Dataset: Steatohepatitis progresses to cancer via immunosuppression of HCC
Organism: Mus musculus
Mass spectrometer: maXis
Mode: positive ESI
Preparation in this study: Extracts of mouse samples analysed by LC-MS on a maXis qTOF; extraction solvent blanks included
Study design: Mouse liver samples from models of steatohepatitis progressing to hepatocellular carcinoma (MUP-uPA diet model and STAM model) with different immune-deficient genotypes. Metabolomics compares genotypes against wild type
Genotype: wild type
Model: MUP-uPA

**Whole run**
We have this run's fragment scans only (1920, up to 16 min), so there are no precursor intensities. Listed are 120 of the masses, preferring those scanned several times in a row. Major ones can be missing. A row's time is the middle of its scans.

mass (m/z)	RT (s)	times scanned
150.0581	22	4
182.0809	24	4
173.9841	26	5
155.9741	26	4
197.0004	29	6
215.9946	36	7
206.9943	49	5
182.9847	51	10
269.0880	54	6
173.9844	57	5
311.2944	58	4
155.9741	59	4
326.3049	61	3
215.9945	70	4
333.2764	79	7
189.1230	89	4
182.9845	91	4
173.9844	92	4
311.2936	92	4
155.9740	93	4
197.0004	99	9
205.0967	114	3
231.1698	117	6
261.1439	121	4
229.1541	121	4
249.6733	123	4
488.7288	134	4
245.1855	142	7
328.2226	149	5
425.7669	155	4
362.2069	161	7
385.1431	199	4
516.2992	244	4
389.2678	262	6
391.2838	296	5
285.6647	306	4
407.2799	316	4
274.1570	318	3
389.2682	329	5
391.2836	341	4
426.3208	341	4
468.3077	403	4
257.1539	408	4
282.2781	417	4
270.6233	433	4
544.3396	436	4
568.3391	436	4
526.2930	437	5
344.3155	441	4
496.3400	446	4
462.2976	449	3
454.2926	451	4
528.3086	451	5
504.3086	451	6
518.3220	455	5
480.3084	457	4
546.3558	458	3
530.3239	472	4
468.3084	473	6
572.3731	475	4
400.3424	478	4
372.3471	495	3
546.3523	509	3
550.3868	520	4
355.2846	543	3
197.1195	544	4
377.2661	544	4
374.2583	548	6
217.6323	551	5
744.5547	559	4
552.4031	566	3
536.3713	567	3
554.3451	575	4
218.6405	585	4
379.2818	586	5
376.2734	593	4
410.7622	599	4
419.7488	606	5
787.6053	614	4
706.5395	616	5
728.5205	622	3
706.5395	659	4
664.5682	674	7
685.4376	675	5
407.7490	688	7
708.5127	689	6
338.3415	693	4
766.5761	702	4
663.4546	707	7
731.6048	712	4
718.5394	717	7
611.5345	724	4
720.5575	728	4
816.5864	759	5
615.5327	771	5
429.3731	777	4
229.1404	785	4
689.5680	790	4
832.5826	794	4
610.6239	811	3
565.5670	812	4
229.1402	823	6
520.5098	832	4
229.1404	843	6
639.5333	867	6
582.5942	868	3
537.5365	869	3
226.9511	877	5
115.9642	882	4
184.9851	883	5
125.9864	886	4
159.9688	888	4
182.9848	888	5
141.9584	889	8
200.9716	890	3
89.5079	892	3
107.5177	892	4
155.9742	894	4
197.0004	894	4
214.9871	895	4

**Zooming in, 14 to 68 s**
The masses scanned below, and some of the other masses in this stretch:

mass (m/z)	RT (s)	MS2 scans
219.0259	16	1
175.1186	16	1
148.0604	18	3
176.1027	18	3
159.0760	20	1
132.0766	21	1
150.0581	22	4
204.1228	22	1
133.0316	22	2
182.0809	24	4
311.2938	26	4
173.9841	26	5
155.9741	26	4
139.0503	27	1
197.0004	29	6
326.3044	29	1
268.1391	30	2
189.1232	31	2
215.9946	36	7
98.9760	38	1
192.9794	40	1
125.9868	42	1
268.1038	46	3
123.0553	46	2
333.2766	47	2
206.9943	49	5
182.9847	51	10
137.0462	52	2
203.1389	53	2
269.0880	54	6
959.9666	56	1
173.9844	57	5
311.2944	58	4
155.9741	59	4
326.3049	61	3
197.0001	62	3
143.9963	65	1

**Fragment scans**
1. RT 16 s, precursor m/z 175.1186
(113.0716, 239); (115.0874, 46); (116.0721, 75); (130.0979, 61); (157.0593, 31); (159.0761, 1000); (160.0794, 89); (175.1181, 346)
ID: Composition C6H15N4O2+; not identified further. A better scan would help confirm this. Much of the strong signal is not assigned to this ion.

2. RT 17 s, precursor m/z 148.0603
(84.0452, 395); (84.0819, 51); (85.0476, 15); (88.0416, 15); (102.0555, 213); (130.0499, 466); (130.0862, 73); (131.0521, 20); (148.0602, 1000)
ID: Mass differences fit H2O to 130.0499, CH2O2 to 102.0555, CH2O2 + H2O to 84.0452. Likely glutamic acid, NC(CCC(=O)O)C(=O)O (C5H9NO4, [M+H]+). Class: Carboxylic acids and derivatives. A better scan would help confirm this.
Structure candidates for C5H9NO4 [M+H]+, most likely first: glutamic acid, NC(CCC(=O)O)C(=O)O 87%; other 13%

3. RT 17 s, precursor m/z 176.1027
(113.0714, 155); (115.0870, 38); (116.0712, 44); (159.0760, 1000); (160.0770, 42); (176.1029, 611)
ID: [M+H]+, C6H13N3O3, NC(=O)NCCCC(N)C(=O)O, Citrulline [level 2]

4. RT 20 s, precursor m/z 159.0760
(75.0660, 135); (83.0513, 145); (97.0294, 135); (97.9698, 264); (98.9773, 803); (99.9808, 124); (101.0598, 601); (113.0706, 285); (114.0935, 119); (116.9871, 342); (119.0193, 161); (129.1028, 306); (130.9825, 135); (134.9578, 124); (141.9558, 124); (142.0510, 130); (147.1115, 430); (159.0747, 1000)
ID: Appears at about the same time as scan 3, and together they fit one molecule, C6H13N3O3, as [M+H]+ there and [M+H-NH3]+ here. Going by this scan only: Mass differences fit CH2O2 to 113.0706. Low-mass fragments fit 113.0706 C5H9N2O+, 101.0598 C5H9O2+. No formula scored well. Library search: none.

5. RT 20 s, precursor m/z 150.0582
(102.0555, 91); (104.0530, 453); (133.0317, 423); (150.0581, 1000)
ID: Methionine, CSCCC(N)C(=O)O; C5H11NO2S, [M+H]+. No standard was run. Class: Carboxylic acids and derivatives.
Structure candidates for C5H11NO2S [M+H]+, most likely first: Methionine, CSCCC(N)C(=O)O 91%; other 9%

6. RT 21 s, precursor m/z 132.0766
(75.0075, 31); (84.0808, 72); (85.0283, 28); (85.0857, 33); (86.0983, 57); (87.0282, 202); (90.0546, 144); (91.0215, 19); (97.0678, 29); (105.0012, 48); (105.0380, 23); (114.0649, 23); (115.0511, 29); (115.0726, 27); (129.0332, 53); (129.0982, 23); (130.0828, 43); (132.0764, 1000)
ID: Mass differences fit NH3 to 115.0511, H2O to 114.0649. Best ion formula, uncertain: C4H10N3O2+.

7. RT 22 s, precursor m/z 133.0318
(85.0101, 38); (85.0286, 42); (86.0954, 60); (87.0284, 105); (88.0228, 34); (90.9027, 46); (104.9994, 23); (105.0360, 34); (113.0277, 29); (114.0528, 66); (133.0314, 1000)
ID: Comes out with scan 5, and together they fit one molecule, C5H11NO2S, as [M+H]+ there and [M+H-NH3]+ here. Without that clue: Mass differences fit CO to 105.0360, C2H4 to 104.9994, CH4S to 85.0286. Low-mass fragments fit 85.0286 C4H5O2+. No formula scored well. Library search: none.

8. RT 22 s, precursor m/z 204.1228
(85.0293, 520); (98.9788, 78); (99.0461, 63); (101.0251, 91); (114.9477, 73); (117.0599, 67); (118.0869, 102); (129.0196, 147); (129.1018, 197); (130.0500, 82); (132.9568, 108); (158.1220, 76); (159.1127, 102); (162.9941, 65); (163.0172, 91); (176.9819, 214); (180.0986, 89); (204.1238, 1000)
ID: Fragments: 130.0500 C5H8NO3+, 118.0869 C5H12NO2+, 85.0293 C4H5O2+. Best ion formula, uncertain: C9H18NO4+.

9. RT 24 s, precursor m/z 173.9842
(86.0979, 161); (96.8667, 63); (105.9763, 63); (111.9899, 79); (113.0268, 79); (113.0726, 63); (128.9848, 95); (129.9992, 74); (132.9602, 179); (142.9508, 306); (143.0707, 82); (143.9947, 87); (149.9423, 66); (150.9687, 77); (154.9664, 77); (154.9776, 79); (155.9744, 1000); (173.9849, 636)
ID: Likely inorganic or metal-containing ion. A better scan would help confirm this.

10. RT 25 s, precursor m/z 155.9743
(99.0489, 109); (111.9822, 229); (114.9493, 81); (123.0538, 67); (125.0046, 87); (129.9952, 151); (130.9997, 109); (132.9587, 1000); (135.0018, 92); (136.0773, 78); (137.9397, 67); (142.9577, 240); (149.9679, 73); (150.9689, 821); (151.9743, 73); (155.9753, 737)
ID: Likely inorganic or metal-containing ion.

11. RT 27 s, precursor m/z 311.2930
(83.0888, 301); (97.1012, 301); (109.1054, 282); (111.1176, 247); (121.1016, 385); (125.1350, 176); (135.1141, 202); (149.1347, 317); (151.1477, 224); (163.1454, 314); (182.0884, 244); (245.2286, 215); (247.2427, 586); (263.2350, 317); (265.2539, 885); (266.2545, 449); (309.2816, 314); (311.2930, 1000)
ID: Probably FA 18:1 ethyl ester, C20H38O2, as [M+H]+.

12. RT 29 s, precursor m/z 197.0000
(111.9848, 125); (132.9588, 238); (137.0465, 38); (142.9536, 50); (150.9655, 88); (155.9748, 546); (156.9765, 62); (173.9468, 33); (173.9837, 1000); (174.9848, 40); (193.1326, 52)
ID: Likely inorganic or metal-containing ion.

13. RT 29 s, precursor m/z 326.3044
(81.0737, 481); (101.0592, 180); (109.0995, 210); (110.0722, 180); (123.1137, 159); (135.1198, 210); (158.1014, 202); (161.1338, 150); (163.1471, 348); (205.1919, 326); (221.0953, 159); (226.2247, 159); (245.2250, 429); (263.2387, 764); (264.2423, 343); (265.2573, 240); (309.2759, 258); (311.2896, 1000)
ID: Best ion formula, uncertain: C20H40NO2+. Much of the strong signal is not assigned to this ion.

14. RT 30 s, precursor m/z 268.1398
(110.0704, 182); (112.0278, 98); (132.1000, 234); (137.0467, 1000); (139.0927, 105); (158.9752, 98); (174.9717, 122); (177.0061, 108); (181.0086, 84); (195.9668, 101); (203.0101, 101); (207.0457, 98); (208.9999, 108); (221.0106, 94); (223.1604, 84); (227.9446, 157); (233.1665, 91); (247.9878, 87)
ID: Likely formula C11H17N5O3 ([M+H]+, ion C11H18N5O3+). Class: Carboxylic acids and derivatives. A better scan would help confirm this.

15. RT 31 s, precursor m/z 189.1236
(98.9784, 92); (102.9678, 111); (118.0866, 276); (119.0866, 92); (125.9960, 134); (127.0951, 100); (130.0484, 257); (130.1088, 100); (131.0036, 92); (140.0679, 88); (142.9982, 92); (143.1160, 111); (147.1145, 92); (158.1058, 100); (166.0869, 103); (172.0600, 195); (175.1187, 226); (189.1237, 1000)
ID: Likely formula C8H16N2O3 ([M+H]+, ion C8H17N2O3+).

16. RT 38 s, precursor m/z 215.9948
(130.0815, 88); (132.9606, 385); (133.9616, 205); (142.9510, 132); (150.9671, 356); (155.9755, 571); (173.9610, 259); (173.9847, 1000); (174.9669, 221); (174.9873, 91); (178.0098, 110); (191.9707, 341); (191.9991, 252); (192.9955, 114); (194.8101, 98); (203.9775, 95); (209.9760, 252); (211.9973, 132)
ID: Likely inorganic or metal-containing ion.

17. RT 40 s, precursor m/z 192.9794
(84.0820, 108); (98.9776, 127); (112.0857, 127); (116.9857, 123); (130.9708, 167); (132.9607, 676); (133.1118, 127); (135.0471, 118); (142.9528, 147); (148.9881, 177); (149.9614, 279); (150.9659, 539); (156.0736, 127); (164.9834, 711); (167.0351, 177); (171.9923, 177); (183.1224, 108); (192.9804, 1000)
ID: Likely inorganic or metal-containing ion.

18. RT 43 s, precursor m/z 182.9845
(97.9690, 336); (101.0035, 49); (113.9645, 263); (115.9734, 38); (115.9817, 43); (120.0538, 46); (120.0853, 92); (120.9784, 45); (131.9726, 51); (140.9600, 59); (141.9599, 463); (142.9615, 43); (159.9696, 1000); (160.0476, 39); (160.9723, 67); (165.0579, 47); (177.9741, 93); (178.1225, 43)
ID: Likely inorganic or metal-containing ion.

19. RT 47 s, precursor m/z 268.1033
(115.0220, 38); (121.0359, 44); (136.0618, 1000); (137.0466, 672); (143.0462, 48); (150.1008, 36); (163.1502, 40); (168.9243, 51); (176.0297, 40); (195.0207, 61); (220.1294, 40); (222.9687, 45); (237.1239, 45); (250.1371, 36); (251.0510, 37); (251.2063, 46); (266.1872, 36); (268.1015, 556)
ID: Mass differences fit C5H8O4 to 136.0618. No formula scored well. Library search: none.

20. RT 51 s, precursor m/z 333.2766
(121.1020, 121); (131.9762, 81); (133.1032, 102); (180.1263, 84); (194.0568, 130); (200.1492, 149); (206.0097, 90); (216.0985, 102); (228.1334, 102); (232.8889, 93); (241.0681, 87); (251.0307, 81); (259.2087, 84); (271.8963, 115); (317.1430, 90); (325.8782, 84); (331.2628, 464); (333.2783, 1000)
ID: Best ion formula, uncertain: C22H37O2+. A better scan would help confirm this.

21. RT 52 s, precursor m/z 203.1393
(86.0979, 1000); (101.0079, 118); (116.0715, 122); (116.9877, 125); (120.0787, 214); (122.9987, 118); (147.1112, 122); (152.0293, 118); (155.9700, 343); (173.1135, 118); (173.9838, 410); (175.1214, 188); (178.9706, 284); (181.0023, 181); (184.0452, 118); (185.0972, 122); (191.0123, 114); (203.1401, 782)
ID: Composition C9H19N2O3+; not identified further. A better scan would help confirm this.

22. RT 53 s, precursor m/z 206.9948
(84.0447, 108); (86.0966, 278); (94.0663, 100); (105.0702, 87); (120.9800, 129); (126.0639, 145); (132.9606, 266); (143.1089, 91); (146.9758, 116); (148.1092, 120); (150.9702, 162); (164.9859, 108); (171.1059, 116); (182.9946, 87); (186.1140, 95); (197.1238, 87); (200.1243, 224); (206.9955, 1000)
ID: No formula scored well. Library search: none.

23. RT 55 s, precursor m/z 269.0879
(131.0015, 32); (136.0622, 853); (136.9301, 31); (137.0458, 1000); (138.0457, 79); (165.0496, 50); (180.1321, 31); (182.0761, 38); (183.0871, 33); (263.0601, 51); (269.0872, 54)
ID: Mass differences fit C5H8O4 to 137.0458. Likely Inosine, O=c1nc[nH]c2c1ncn2C1OC(CO)C(O)C1O (C10H12N4O5, [M+H]+). Class: Purine nucleosides.
Structure candidates for C10H12N4O5 [M+H]+, most likely first: Inosine, O=c1nc[nH]c2c1ncn2C1OC(CO)C(O)C1O 87%; other 13%

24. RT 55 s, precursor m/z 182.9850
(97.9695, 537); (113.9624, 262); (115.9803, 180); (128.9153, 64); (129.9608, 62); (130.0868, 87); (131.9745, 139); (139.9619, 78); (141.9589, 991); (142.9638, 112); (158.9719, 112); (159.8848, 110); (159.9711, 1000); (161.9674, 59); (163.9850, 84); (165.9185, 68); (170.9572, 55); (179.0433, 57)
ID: Likely inorganic or metal-containing ion.

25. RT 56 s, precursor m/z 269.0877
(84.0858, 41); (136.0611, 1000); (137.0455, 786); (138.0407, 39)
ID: Mass differences fit C5H8O4 to 137.0455. Assigned product ions: 137.0455 C5H5N4O+, 136.0611 C4H10NO4+. Likely Inosine, O=c1nc[nH]c2c1ncn2C1OC(CO)C(O)C1O (C10H12N4O5, [M+H]+).
Structure candidates for C10H12N4O5 [M+H]+, most likely first: Inosine, O=c1nc[nH]c2c1ncn2C1OC(CO)C(O)C1O 87%; other 13%

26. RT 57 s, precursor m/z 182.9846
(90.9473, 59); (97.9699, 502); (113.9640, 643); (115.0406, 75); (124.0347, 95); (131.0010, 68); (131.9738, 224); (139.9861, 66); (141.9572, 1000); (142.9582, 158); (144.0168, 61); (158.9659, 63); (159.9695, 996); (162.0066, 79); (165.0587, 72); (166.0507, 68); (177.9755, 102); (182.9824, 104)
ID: Likely inorganic or metal-containing ion.

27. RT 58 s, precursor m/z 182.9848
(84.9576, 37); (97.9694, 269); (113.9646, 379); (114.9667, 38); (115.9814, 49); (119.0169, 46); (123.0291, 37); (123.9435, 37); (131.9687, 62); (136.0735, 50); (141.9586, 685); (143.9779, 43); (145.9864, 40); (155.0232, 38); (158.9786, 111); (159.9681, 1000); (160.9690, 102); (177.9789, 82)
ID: Likely inorganic or metal-containing ion.

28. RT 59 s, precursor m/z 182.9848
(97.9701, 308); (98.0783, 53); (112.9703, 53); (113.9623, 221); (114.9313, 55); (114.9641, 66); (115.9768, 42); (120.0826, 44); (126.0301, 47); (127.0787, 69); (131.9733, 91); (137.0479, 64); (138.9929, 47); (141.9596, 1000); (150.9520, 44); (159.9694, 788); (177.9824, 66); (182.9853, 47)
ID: Likely inorganic or metal-containing ion.

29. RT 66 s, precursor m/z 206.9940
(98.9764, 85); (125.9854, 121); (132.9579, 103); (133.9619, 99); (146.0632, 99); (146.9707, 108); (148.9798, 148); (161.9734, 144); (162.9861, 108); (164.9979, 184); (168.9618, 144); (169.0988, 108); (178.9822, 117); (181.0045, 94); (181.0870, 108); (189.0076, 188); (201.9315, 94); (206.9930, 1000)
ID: Likely inorganic or metal-containing ion.

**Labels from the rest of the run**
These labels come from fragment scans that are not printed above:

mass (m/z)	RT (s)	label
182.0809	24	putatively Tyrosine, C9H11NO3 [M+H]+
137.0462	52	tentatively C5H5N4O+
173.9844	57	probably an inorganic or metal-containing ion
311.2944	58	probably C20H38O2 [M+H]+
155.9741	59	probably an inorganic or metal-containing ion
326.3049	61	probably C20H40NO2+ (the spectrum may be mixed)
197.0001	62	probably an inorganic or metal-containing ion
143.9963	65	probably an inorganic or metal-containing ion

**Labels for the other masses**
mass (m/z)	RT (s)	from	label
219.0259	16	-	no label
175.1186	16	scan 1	probably C6H15N4O2+ (the spectrum may be mixed)
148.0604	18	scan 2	likely glutamic acid, C5H9NO4 [M+H]+
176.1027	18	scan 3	putatively Citrulline, C6H13N3O3 [M+H]+
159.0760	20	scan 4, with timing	probably [M+H-NH3]+ of the molecule that gives 176.1027 (putatively Citrulline)
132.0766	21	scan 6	tentatively C4H10N3O2+
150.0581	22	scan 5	Methionine, C5H11NO2S [M+H]+
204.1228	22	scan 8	tentatively C9H18NO4+
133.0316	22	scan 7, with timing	probably [M+H-NH3]+ of the molecule that gives 150.0581 (Methionine)
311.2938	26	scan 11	likely FA 18:1 ethyl ester, C20H38O2 [M+H]+
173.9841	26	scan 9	probably an inorganic or metal-containing ion
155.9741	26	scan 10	probably an inorganic or metal-containing ion
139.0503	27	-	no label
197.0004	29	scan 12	probably an inorganic or metal-containing ion
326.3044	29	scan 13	tentatively C20H40NO2+ (the spectrum may be mixed)
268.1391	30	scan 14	probably C11H17N5O3 [M+H]+
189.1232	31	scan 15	probably C8H16N2O3 [M+H]+
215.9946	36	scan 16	probably an inorganic or metal-containing ion
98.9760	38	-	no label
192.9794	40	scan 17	probably an inorganic or metal-containing ion
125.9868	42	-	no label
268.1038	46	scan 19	no label
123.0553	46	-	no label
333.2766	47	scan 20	tentatively C22H37O2+
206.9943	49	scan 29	probably an inorganic or metal-containing ion
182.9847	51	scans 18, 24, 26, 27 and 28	probably an inorganic or metal-containing ion
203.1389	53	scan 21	probably C9H19N2O3+
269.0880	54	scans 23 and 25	likely Inosine, C10H12N4O5 [M+H]+
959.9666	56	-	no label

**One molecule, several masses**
- At 18 s, 2 masses probably come from one molecule, putatively Citrulline (C6H13N3O3): 176.1027 [M+H]+ and 159.0760 [M+H-NH3]+.
- At 22 s, 2 masses probably come from one molecule, Methionine (C5H11NO2S): 150.0581 [M+H]+ and 133.0316 [M+H-NH3]+.